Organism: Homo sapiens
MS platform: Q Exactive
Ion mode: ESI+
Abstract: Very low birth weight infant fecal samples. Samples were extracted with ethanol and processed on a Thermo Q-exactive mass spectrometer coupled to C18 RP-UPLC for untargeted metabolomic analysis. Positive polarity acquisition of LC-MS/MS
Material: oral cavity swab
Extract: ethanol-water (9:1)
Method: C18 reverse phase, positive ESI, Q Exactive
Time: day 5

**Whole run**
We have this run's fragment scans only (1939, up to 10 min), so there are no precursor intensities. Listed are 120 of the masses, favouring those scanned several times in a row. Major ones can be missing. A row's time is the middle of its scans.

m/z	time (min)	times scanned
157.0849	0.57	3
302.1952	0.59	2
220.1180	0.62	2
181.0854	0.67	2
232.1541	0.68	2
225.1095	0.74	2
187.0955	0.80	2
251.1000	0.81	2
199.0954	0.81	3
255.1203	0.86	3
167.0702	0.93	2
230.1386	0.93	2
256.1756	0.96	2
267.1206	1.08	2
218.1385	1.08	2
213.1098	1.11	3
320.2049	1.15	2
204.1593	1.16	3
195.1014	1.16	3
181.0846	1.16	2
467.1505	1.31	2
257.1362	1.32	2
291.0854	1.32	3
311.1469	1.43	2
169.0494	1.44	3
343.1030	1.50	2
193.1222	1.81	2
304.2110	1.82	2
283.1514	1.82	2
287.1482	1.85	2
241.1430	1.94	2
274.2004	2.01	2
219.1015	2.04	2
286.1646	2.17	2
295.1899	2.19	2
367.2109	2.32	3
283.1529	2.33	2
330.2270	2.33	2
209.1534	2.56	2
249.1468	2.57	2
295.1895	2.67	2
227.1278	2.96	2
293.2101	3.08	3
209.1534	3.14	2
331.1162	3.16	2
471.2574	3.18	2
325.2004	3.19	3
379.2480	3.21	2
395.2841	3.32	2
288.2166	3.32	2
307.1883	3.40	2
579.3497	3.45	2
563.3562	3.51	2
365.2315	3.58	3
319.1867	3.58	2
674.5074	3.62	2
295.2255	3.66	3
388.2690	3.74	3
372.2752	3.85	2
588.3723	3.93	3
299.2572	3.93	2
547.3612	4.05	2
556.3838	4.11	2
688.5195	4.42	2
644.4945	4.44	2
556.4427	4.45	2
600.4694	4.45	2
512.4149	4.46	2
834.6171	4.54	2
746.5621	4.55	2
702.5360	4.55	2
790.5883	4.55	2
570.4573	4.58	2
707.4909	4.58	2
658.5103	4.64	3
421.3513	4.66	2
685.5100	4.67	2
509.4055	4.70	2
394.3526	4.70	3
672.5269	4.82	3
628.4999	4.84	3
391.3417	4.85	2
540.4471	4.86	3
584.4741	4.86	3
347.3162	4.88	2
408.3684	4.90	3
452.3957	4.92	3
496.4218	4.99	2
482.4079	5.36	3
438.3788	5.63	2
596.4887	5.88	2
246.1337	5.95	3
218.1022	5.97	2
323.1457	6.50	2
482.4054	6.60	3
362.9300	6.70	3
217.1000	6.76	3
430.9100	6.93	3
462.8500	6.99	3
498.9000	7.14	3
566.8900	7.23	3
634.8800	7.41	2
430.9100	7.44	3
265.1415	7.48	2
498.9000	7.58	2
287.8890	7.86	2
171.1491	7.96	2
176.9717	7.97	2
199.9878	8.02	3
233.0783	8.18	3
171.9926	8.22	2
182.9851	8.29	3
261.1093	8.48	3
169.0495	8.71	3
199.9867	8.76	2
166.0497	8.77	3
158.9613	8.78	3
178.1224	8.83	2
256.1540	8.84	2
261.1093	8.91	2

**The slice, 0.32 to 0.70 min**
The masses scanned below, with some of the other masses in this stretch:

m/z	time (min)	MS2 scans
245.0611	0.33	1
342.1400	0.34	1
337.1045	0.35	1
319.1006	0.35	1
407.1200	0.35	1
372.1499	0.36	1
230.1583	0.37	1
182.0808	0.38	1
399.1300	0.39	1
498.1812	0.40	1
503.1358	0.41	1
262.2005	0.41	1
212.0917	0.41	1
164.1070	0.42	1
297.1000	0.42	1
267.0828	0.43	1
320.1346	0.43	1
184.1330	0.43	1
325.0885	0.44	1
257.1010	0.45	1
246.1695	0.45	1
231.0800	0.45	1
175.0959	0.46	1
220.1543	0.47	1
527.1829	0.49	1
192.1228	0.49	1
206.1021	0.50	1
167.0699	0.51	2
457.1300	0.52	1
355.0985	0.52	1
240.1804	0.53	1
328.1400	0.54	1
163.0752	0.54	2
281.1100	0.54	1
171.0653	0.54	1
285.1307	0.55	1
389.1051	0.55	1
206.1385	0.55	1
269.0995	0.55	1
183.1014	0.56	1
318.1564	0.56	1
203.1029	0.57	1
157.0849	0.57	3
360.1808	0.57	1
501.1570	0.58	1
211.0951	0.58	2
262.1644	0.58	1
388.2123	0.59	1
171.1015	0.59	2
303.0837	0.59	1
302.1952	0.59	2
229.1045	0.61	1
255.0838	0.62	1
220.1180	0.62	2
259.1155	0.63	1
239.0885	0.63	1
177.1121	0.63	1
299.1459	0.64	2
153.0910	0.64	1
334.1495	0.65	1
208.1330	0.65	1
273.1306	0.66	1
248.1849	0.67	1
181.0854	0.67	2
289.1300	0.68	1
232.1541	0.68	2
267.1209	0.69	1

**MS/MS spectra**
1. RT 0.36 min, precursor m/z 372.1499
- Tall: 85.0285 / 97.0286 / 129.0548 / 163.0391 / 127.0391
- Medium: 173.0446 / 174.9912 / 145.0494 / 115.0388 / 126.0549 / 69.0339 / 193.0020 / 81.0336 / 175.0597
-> Composition C13H26NO11+; not identified further. Confidence 1.00.
Annotated peaks: 175.0597 C7H11O5+; 173.0446 C7H9O5+; 163.0391 C9H7O3+; 145.0494 C6H9O4+; 129.0548 C6H9O3+; 127.0391 C6H7O3+; 115.0388 C5H7O3+; 97.0286 C5H5O2+; 85.0285 C4H5O2+; 81.0336 C5H5O+; 69.0339 C4H5O+

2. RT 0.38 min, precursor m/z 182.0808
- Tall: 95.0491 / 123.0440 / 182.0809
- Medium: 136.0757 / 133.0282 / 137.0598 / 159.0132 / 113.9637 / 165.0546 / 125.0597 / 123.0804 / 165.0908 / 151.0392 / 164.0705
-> Likely formula C9H11NO3 ([M+H]+, ion C9H12NO3+). Confidence 0.85.
Annotated peaks: 182.0809 precursor; 165.0546 C9H9O3+ loss of NH3; 164.0705 C9H10NO2+ loss of H2O; 151.0392 C8H7O3+ loss of CH5N; 137.0598 C8H9O2+ loss of CH3NO; 136.0757 C8H10NO+ loss of CH2O2; 133.0282 C8H5O2+; 125.0597 C7H9O2+ loss of C2H3NO; 123.0440 C7H7O2+ loss of C2H5NO; 95.0491 C6H7O+ loss of C3H5NO2
Chance of each structure for C9H11NO3 [M+H]+: Tyrosine, NC(Cc1ccc(O)cc1)C(=O)O, p=27%; 1,2,3,4-tetrahydroisoquinoline-4,5,8-triol, Oc1ccc(O)c2c1CNCC2O, p=3%; not listed, p=70%

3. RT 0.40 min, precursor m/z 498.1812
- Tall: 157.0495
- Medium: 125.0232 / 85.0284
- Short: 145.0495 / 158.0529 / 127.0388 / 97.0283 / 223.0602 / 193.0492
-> Level 3: related to the [M+NH4]+ ion of Orcinol gentiobioside, Cc1cc(O)cc(OC2OC(COC3OC(CO)C(O)C(O)C3O)C(O)C(O)C2O)c1, with +O2 (+31.9898 Da). Ion C19H32NO14+, neutral C19H28O14. The formula is firmer than the structure.
Annotated peaks: 223.0602 C11H11O5+; 157.0495 C7H9O4+; 145.0495 C6H9O4+; 127.0388 C6H7O3+; 97.0283 C5H5O2+; 85.0284 C4H5O2+

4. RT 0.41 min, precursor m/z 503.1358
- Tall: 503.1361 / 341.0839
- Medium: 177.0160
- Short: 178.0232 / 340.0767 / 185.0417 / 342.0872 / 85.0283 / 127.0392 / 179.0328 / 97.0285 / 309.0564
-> Comes out with scan 3, and the two masses fit one molecule, C19H28O14, as [M+NH4]+ there and [M+Na]+ here. The ion is then C19H28NaO14+.
Annotated peaks: 503.1361 precursor; 341.0839 C13H18NaO9+; 340.0767 C13H17NaO9+•; 185.0417 C6H10NaO5+; 178.0232 C7H7NaO4+•; 177.0160 C7H6NaO4+; 85.0283 C4H5O2+
Chance of each structure for C19H28O14 [M+Na]+: COc1cc(O)cc(OC2OC(CO)C(O)C(O)C2O)c1OC1OC(CO)C(O)C(O)C1O (in silico), p=11%; COc1c(OC2OC(CO)C(O)C(O)C2O)ccc(OC2OC(CO)C(O)C(O)C2O)c1O (in silico), p=4%; COc1cc(OC2OC(CO)C(O)C(O)C2O)cc(O)c1OC1OC(CO)C(O)C(O)C1O (in silico), p=4%; not listed, p=81%

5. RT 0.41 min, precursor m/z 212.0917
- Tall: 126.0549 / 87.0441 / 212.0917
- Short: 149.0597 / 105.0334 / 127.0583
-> Composition C10H14NO4+; not identified further. Confidence 0.99. Likely class: Pyridines and derivatives.
Annotated peaks: 212.0917 precursor; 149.0597 C9H9O2+ loss of CH5NO2; 126.0549 C6H8NO2+ loss of C4H6O2; 105.0334 C7H5O+; 87.0441 C4H7O2+
Chance of each structure for C10H13NO4 [M+H]+: 4-(3-hydroxy-2-methyl-4-oxo-1-pyridinyl)butanoic acid, Cc1c(O)c(=O)ccn1CCCC(=O)O, p=27%; not listed, p=73%

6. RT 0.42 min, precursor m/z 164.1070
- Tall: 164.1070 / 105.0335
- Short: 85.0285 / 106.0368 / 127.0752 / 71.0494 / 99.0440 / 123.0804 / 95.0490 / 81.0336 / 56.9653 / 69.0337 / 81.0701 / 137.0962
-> Composition C10H14NO+; not identified further. Confidence 1.00.
Annotated peaks: 164.1070 precursor; 137.0962 C9H13O+ loss of HCN; 105.0335 C7H5O+ loss of C3H9N; 95.0490 C6H7O+ loss of C4H7N; 81.0701 C6H9+ loss of C4H5NO; 81.0336 C5H5O+ loss of C5H9N; 71.0494 C4H7O+ loss of C6H7N; 69.0337 C4H5O+ loss of C6H9N

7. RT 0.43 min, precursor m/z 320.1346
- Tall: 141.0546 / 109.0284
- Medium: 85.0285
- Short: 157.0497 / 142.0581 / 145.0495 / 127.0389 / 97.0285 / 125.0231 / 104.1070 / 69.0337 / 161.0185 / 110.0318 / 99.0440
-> Likely formula C13H18O8 ([M+NH4]+, ion C13H22NO8+). Confidence 1.00. Likely class: Organooxygen compounds.
Annotated peaks: 157.0497 C7H9O4+; 145.0495 C6H9O4+; 141.0546 C7H9O3+; 127.0389 C6H7O3+; 125.0231 C6H5O3+; 109.0284 C6H5O2+; 97.0285 C5H5O2+; 85.0285 C4H5O2+
Chance of each structure for C13H18O8 [M+NH4]+: Methoxybenzenediol + O-Hex, COc1cc(O)ccc1OC1OC(CO)C(O)C(O)C1O, p=26%; COc1cc(O)cc(OC2OC(CO)C(O)C(O)C2O)c1, p=13%; Tachioside, COc1cc(OC2OC(CO)C(O)C(O)C2O)ccc1O, p=12%; COc1ccc(O)c(OC2OC(CO)C(O)C(O)C2O)c1, p=7%; COc1c(O)cccc1OC1OC(CO)C(O)C(O)C1O, p=6%; not listed, p=36%

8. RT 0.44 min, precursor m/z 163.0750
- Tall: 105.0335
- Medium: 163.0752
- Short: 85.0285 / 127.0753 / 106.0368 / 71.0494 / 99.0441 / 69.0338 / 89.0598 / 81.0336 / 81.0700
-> Composition C10H11O2+; not identified further. Confidence 1.00.
Annotated peaks: 163.0752 precursor; 105.0335 C7H5O+ loss of C3H6O; 99.0441 C5H7O2+ loss of C5H4; 85.0285 C4H5O2+ loss of C6H6; 71.0494 C4H7O+ loss of C6H4O; 69.0338 C4H5O+ loss of C6H6O
Chance of each structure: Benzoylacetone, CC(=O)CC(=O)c1ccccc1 as [M+H]+, p=26%; 3-hydroxypropyl benzoate, O=C(OCCCO)c1ccccc1 as [M+H-H2O]+, p=6%; Allyl benzoate, C=CCOC(=O)c1ccccc1 as [M+H]+, p=6%; CC(C)C(=O)c1ccc(O)c(O)c1 as [M+H-H2O]+, p=4%; not listed, p=58%

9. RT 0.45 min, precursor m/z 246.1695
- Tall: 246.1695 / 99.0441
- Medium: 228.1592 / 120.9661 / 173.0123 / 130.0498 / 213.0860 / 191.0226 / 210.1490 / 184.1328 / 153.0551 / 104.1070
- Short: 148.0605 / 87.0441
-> Composition C12H24NO4+; not identified further. Confidence 0.98.
Annotated peaks: 246.1695 precursor; 228.1592 C12H22NO3+ loss of H2O; 210.1490 C12H20NO2+ loss of 2 H2O; 184.1328 C10H18NO2+ loss of C2H6O2; 148.0605 C5H10NO4+ loss of C7H14; 130.0498 C5H8NO3+; 104.1070 C5H14NO+; 99.0441 C5H7O2+; 87.0441 C4H7O2+

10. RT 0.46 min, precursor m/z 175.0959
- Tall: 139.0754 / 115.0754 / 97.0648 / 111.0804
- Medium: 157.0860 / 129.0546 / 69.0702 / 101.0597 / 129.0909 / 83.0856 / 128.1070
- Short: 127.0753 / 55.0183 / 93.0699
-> Composition C8H15O4+; not identified further. Confidence 1.00.
Annotated peaks: 157.0860 C8H13O3+ loss of H2O; 139.0754 C8H11O2+ loss of 2 H2O; 129.0909 C7H13O2+ loss of CH2O2; 129.0546 C6H9O3+ loss of C2H6O; 127.0753 C7H11O2+ loss of CH4O2; 115.0754 C6H11O2+ loss of C2H4O2; 111.0804 C7H11O+ loss of CH2O2 + H2O; 101.0597 C5H9O2+ loss of C3H6O2; 97.0648 C6H9O+ loss of C2H6O3; 93.0699 C7H9+; 83.0856 C6H11+ loss of C2H4O4; 69.0702 C5H9+; 55.0183 C3H3O+

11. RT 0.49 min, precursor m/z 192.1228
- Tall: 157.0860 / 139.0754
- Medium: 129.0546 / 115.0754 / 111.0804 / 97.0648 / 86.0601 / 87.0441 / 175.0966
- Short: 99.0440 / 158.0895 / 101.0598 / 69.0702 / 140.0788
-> Composition C8H18NO4+; not identified further. Confidence 1.00.
Annotated peaks: 175.0966 C8H15O4+ loss of NH3; 157.0860 C8H13O3+ loss of H2O + NH3; 139.0754 C8H11O2+ loss of 2 H2O + NH3; 129.0546 C6H9O3+; 115.0754 C6H11O2+ loss of C2H7NO2; 111.0804 C7H11O+; 101.0598 C5H9O2+ loss of C3H9NO2; 99.0440 C5H7O2+; 97.0648 C6H9O+; 87.0441 C4H7O2+; 69.0702 C5H9+

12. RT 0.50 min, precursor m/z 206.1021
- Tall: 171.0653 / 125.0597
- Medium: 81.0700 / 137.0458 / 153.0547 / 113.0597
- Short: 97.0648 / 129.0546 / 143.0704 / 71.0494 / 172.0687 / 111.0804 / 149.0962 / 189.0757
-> Likely formula C8H12O5 ([M+NH4]+, ion C8H16NO5+). Confidence 0.97.
Annotated peaks: 189.0757 C8H13O5+ loss of NH3; 171.0653 C8H11O4+ loss of H2O + NH3; 153.0547 C8H9O3+ loss of 2 H2O + NH3; 143.0704 C7H11O3+ loss of CH5NO2; 129.0546 C6H9O3+ loss of C2H7NO2; 125.0597 C7H9O2+; 113.0597 C6H9O2+ loss of C2H7NO3; 111.0804 C7H11O+ loss of CH5NO4; 97.0648 C6H9O+; 81.0700 C6H9+; 71.0494 C4H7O+

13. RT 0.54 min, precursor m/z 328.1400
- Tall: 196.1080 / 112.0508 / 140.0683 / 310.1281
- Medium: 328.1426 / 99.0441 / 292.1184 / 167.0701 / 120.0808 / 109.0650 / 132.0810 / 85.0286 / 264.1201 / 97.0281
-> Likely formula C15H21NO7 ([M+H]+, ion C15H22NO7+). This scan alone may not settle the call. Confidence 0.74.
Annotated peaks: 328.1426 precursor; 310.1281 C15H20NO6+ loss of H2O; 292.1184 C15H18NO5+ loss of 2 H2O; 167.0701 C9H11O3+; 132.0810 C9H10N+; 120.0808 C8H10N+; 109.0650 C7H9O+; 99.0441 C5H7O2+; 97.0281 C5H5O2+; 85.0286 C4H5O2+

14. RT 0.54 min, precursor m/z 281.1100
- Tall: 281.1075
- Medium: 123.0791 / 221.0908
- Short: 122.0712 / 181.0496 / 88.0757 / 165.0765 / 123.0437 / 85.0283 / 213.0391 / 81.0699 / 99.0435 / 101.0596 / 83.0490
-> Fragments with one fitting formula: 88.0757 C4H10NO+, 85.0283 C4H5O2+, 81.0699 C6H9+.

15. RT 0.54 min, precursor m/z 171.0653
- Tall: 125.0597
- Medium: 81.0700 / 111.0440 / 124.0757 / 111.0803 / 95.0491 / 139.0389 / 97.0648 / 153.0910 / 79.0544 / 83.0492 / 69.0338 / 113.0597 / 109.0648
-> Comes out with scan 12, and together they fit one molecule, C8H12O5, as [M+NH4]+ there and [M+H-H2O]+ here. So this ion is probably C8H11O4+.
Annotated peaks: 139.0389 C7H7O3+ loss of CH4O; 125.0597 C7H9O2+ loss of CH2O2; 113.0597 C6H9O2+ loss of C2H2O2; 111.0440 C6H7O2+ loss of C2H4O2; 109.0648 C7H9O+ loss of CH2O3; 97.0648 C6H9O+ loss of C2H2O3; 95.0491 C6H7O+ loss of C2H4O3; 83.0492 C5H7O+ loss of C3H4O3; 81.0700 C6H9+ loss of C2H2O4; 79.0544 C6H7+ loss of C2H4O4; 69.0338 C4H5O+

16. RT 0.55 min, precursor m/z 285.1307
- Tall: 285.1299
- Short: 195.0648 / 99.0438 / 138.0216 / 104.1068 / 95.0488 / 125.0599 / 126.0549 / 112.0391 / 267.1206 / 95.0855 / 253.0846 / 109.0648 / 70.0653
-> Precursor loses H2O to 267.1206. Fragments with one fitting formula: 112.0391 C5H6NO2+, 104.1068 C5H14NO+, 95.0855 C7H11+, 70.0653 C4H8N+.

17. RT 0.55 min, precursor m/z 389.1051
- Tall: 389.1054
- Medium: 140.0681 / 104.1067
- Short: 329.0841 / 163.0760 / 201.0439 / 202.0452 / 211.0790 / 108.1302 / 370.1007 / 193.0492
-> Composition C14H22NaO11+; not identified further. Another ion of the same compound would help confirm this.

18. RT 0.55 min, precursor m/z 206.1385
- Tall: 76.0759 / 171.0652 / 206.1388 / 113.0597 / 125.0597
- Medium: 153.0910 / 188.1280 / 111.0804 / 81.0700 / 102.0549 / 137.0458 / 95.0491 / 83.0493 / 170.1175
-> [M+H]+ of C9H19NO4; probably Dexpanthenol, CC(C)(CO)C(O)C(=O)NCCCO or a near isomer. Confidence 0.76.
Annotated peaks: 206.1388 precursor; 188.1280 C9H18NO3+ loss of H2O; 170.1175 C9H16NO2+ loss of 2 H2O; 153.0910 C9H13O2+ loss of 2 H2O + NH3; 125.0597 C7H9O2+; 113.0597 C6H9O2+; 111.0804 C7H11O+; 102.0549 C4H8NO2+; 95.0491 C6H7O+; 83.0493 C5H7O+; 81.0700 C6H9+; 76.0759 C3H10NO+
Chance of each structure for C9H19NO4 [M+H]+: Dexpanthenol, CC(C)(CO)C(O)C(=O)NCCCO, p=49%; 2,4-dihydroxy-N-(3-hydroxypropyl)-2,3-dimethylbutanamide, CC(CO)C(C)(O)C(=O)NCCCO, p=4%; CC(C)(CO)C(O)C(=O)OCCCN (in silico), p=3%; not listed, p=44%

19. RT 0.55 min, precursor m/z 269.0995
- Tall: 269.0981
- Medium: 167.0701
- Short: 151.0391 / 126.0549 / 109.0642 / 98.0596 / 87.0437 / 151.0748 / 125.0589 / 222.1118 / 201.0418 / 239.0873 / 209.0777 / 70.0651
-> Precursor loses C2H4O2 to 209.0777. Fragments with one fitting formula: 87.0437 C4H7O2+, 70.0651 C4H8N+.

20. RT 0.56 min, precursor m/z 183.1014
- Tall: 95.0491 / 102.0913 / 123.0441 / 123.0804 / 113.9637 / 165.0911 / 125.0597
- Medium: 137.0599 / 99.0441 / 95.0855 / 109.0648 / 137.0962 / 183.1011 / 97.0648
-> Composition C10H15O3+; not identified further. Confidence 1.00.
Annotated peaks: 183.1011 precursor; 165.0911 C10H13O2+ loss of H2O; 137.0962 C9H13O+ loss of CH2O2; 137.0599 C8H9O2+ loss of C2H6O; 125.0597 C7H9O2+ loss of C3H6O; 123.0441 C7H7O2+ loss of C3H8O; 109.0648 C7H9O+ loss of C3H6O2; 99.0441 C5H7O2+ loss of C5H8O; 97.0648 C6H9O+ loss of C4H6O2; 95.0855 C7H11+ loss of C3H4O3; 95.0491 C6H7O+ loss of C4H8O2

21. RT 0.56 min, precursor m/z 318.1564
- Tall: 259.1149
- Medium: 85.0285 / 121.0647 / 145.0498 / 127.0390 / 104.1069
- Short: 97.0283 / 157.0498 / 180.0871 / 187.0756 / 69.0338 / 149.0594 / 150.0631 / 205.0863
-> Composition C14H24NO7+; not identified further. Confidence 1.00. Likely class: Organooxygen compounds.
Annotated peaks: 205.0863 C12H13O3+; 187.0756 C12H11O2+; 180.0871 C6H14NO5+; 157.0498 C7H9O4+; 149.0594 C9H9O2+; 145.0498 C6H9O4+; 127.0390 C6H7O3+; 121.0647 C8H9O+; 97.0283 C5H5O2+; 85.0285 C4H5O2+; 69.0338 C4H5O+

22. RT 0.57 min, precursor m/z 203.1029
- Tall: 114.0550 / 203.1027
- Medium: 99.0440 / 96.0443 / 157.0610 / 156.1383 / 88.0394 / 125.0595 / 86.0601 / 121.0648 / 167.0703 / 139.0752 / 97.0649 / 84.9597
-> Tentative composition C8H15N2O4+. Confidence 0.83.
Annotated peaks: 203.1027 precursor; 157.0610 C6H9N2O3+ loss of C2H6O; 125.0595 C7H9O2+ loss of CH6N2O2; 114.0550 C5H8NO2+ loss of C3H7NO2; 99.0440 C5H7O2+; 97.0649 C6H9O+; 96.0443 C5H6NO+; 88.0394 C3H6NO2+; 86.0601 C4H8NO+

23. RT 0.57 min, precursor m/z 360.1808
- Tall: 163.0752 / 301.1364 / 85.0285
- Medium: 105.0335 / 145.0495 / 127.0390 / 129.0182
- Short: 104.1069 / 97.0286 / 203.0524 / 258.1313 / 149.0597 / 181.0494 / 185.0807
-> Composition C20H26NO5+; not identified further. This scan alone may not settle the call. Confidence 0.94.
Annotated peaks: 185.0807 C9H13O4+; 181.0494 C9H9O4+; 163.0752 C10H11O2+; 149.0597 C9H9O2+; 145.0495 C6H9O4+; 129.0182 C5H5O4+; 127.0390 C6H7O3+; 105.0335 C7H5O+; 104.1069 C5H14NO+; 97.0286 C5H5O2+; 85.0285 C4H5O2+

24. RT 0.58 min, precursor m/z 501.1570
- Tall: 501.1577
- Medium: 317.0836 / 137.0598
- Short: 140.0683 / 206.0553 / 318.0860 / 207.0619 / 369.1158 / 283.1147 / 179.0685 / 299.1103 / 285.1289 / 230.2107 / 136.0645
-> [M+Na]+ of C20H30O13; a weak lead is COc1cc(OC)c(OC2OC(COC3OCC(O)(CO)C3O)C(O)C(O)C2O)c(OC)c1 or something close to it. Confidence 0.50. Likely class: Organooxygen compounds.
Annotated peaks: 501.1577 precursor; 369.1158 C15H22NaO9+; 317.0836 C11H18NaO9+; 299.1103 C12H20NaO7+; 283.1147 C12H20NaO6+; 207.0619 C9H12NaO4+; 206.0553 C9H11NaO4+•; 179.0685 C8H12NaO3+; 137.0598 C8H9O2+

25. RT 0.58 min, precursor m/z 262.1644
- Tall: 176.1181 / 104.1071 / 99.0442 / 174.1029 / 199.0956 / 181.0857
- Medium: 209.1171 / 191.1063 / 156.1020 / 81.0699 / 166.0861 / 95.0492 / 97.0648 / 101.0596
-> Likely formula C12H23NO5 ([M+H]+, ion C12H24NO5+). This scan alone may not settle the call. Confidence 0.74.
Annotated peaks: 209.1171 C12H17O3+ loss of 2 H2O + NH3; 199.0956 C10H15O4+; 191.1063 C12H15O2+; 181.0857 C10H13O3+; 174.1029 C12H14O+•; 166.0861 C9H12NO2+; 156.1020 C8H14NO2+; 104.1071 C5H14NO+; 101.0596 C5H9O2+; 99.0442 C5H7O2+; 97.0648 C6H9O+; 95.0492 C6H7O+; 81.0699 C6H9+

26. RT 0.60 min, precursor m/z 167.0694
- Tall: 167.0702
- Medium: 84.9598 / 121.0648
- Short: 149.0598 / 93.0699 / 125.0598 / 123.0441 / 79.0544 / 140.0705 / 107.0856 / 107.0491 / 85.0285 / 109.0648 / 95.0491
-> Likely formula C9H10O3 ([M+H]+, ion C9H11O3+). Confidence 0.85.
Annotated peaks: 167.0702 precursor; 149.0598 C9H9O2+ loss of H2O; 125.0598 C7H9O2+ loss of C2H2O; 123.0441 C7H7O2+ loss of C2H4O; 121.0648 C8H9O+ loss of CH2O2; 109.0648 C7H9O+ loss of C2H2O2; 107.0491 C7H7O+ loss of C2H4O2; 95.0491 C6H7O+ loss of C3H4O2; 93.0699 C7H9+ loss of C2H2O3; 85.0285 C4H5O2+ loss of C5H6O; 79.0544 C6H7+ loss of C3H4O3
Chance of each structure for C9H10O3 [M+H]+: 3-(4-hydroxyphenyl)propionic acid, O=C(O)CCc1ccc(O)cc1, p=13%; Mandelic Acid, Methyl Ester, COC(=O)C(O)c1ccccc1, p=3%; not listed, p=84%

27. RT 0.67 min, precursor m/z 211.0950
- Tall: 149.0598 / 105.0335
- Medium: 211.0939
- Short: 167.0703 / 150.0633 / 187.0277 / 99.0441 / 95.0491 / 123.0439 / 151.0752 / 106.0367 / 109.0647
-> [M+H]+ of C11H14O4; a weak lead is 2-(2-Hydroxyethoxy)ethyl benzoate, O=C(OCCOCCO)c1ccccc1 or something close to it. Confidence 0.52.
Annotated peaks: 211.0939 precursor; 167.0703 C9H11O3+ loss of C2H4O; 149.0598 C9H9O2+ loss of C2H6O2; 105.0335 C7H5O+; 99.0441 C5H7O2+; 95.0491 C6H7O+
Chance of each structure for C11H14O4 [M+H]+: 2-(2-Hydroxyethoxy)ethyl benzoate, O=C(OCCOCCO)c1ccccc1, p=42%; not listed, p=58%

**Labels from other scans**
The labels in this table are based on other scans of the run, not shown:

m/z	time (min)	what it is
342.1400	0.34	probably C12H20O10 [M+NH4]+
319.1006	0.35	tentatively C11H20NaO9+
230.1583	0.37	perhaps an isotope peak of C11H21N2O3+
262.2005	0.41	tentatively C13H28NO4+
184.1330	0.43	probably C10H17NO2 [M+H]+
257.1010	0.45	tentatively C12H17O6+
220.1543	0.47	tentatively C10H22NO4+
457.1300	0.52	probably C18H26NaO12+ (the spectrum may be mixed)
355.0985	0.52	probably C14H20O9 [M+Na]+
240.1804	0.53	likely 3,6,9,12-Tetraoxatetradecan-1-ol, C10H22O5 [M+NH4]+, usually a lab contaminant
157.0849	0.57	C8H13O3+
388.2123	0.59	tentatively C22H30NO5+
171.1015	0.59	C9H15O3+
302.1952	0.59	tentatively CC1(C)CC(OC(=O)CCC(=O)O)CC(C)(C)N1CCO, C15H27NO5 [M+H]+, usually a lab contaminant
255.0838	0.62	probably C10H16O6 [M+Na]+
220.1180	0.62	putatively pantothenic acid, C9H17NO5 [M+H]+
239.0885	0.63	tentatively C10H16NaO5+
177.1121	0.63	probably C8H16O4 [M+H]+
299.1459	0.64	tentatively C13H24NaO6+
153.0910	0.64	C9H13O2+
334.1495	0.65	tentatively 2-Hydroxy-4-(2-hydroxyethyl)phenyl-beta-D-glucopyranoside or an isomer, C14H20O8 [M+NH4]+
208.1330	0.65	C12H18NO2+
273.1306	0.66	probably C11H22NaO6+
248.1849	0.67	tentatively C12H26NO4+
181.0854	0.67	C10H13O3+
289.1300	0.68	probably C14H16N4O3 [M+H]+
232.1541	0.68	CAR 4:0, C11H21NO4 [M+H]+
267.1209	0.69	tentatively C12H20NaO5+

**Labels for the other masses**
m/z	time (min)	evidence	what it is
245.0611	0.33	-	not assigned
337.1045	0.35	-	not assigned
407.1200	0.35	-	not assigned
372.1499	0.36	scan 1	C13H26NO11+
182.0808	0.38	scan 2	probably C9H11NO3 [M+H]+
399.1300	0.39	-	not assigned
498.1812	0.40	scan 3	probably C19H28O14 [M+NH4]+
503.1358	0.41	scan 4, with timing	probably [M+Na]+ of the molecule that gives 498.1812 (C19H28O14)
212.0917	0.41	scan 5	C10H14NO4+
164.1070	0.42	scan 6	C10H14NO+
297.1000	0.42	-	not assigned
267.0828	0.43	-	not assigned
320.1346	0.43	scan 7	probably C13H18O8 [M+NH4]+
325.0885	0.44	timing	probably [M+Na]+ of the molecule that gives 320.1346 (C13H18O8)
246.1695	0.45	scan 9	C12H24NO4+
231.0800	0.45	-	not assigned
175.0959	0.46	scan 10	C8H15O4+
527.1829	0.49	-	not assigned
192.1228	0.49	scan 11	C8H18NO4+
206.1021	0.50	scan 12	probably C8H12O5 [M+NH4]+
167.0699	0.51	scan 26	probably C9H10O3 [M+H]+
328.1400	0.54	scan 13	probably C15H21NO7 [M+H]+
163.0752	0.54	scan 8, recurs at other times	C10H11O2+ (perhaps background, or a peak's tail)
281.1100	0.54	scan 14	not assigned
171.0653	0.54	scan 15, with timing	probably [M+H-H2O]+ of the molecule that gives 206.1021 (C8H12O5)
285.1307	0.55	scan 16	not assigned
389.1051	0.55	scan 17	probably C14H22NaO11+
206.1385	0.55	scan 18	likely Dexpanthenol or an isomer, C9H19NO4 [M+H]+
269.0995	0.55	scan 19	not assigned
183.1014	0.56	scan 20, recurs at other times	C10H15O3+ (perhaps background, or a peak's tail)
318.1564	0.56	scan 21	C14H24NO7+
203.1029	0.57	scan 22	tentatively C8H15N2O4+
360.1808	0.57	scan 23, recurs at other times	probably C20H26NO5+ (perhaps background, or a peak's tail)
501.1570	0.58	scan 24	tentatively COc1cc(OC)c(OC2OC(COC3OCC(O)(CO)C3O)C(O)C(O)C2O)c(OC)c1 or an isomer, C20H30O13 [M+Na]+
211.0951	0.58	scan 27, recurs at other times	tentatively 2-(2-Hydroxyethoxy)ethyl benzoate or an isomer, C11H14O4 [M+H]+, usually a lab contaminant (perhaps background, or a peak's tail)
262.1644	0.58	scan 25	probably C12H23NO5 [M+H]+
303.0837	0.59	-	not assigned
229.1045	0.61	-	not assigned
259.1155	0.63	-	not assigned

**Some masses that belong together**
- At 0.40 min, 2 masses probably come from one molecule, C19H28O14: 498.1812 [M+NH4]+ and 503.1358 [M+Na]+.
- At 0.43 min, 2 masses probably come from one molecule, C13H18O8: 320.1346 [M+NH4]+ and 325.0885 [M+Na]+.
- At 0.50 min, 2 masses probably come from one molecule, C8H12O5: 206.1021 [M+NH4]+ and 171.0653 [M+H-H2O]+.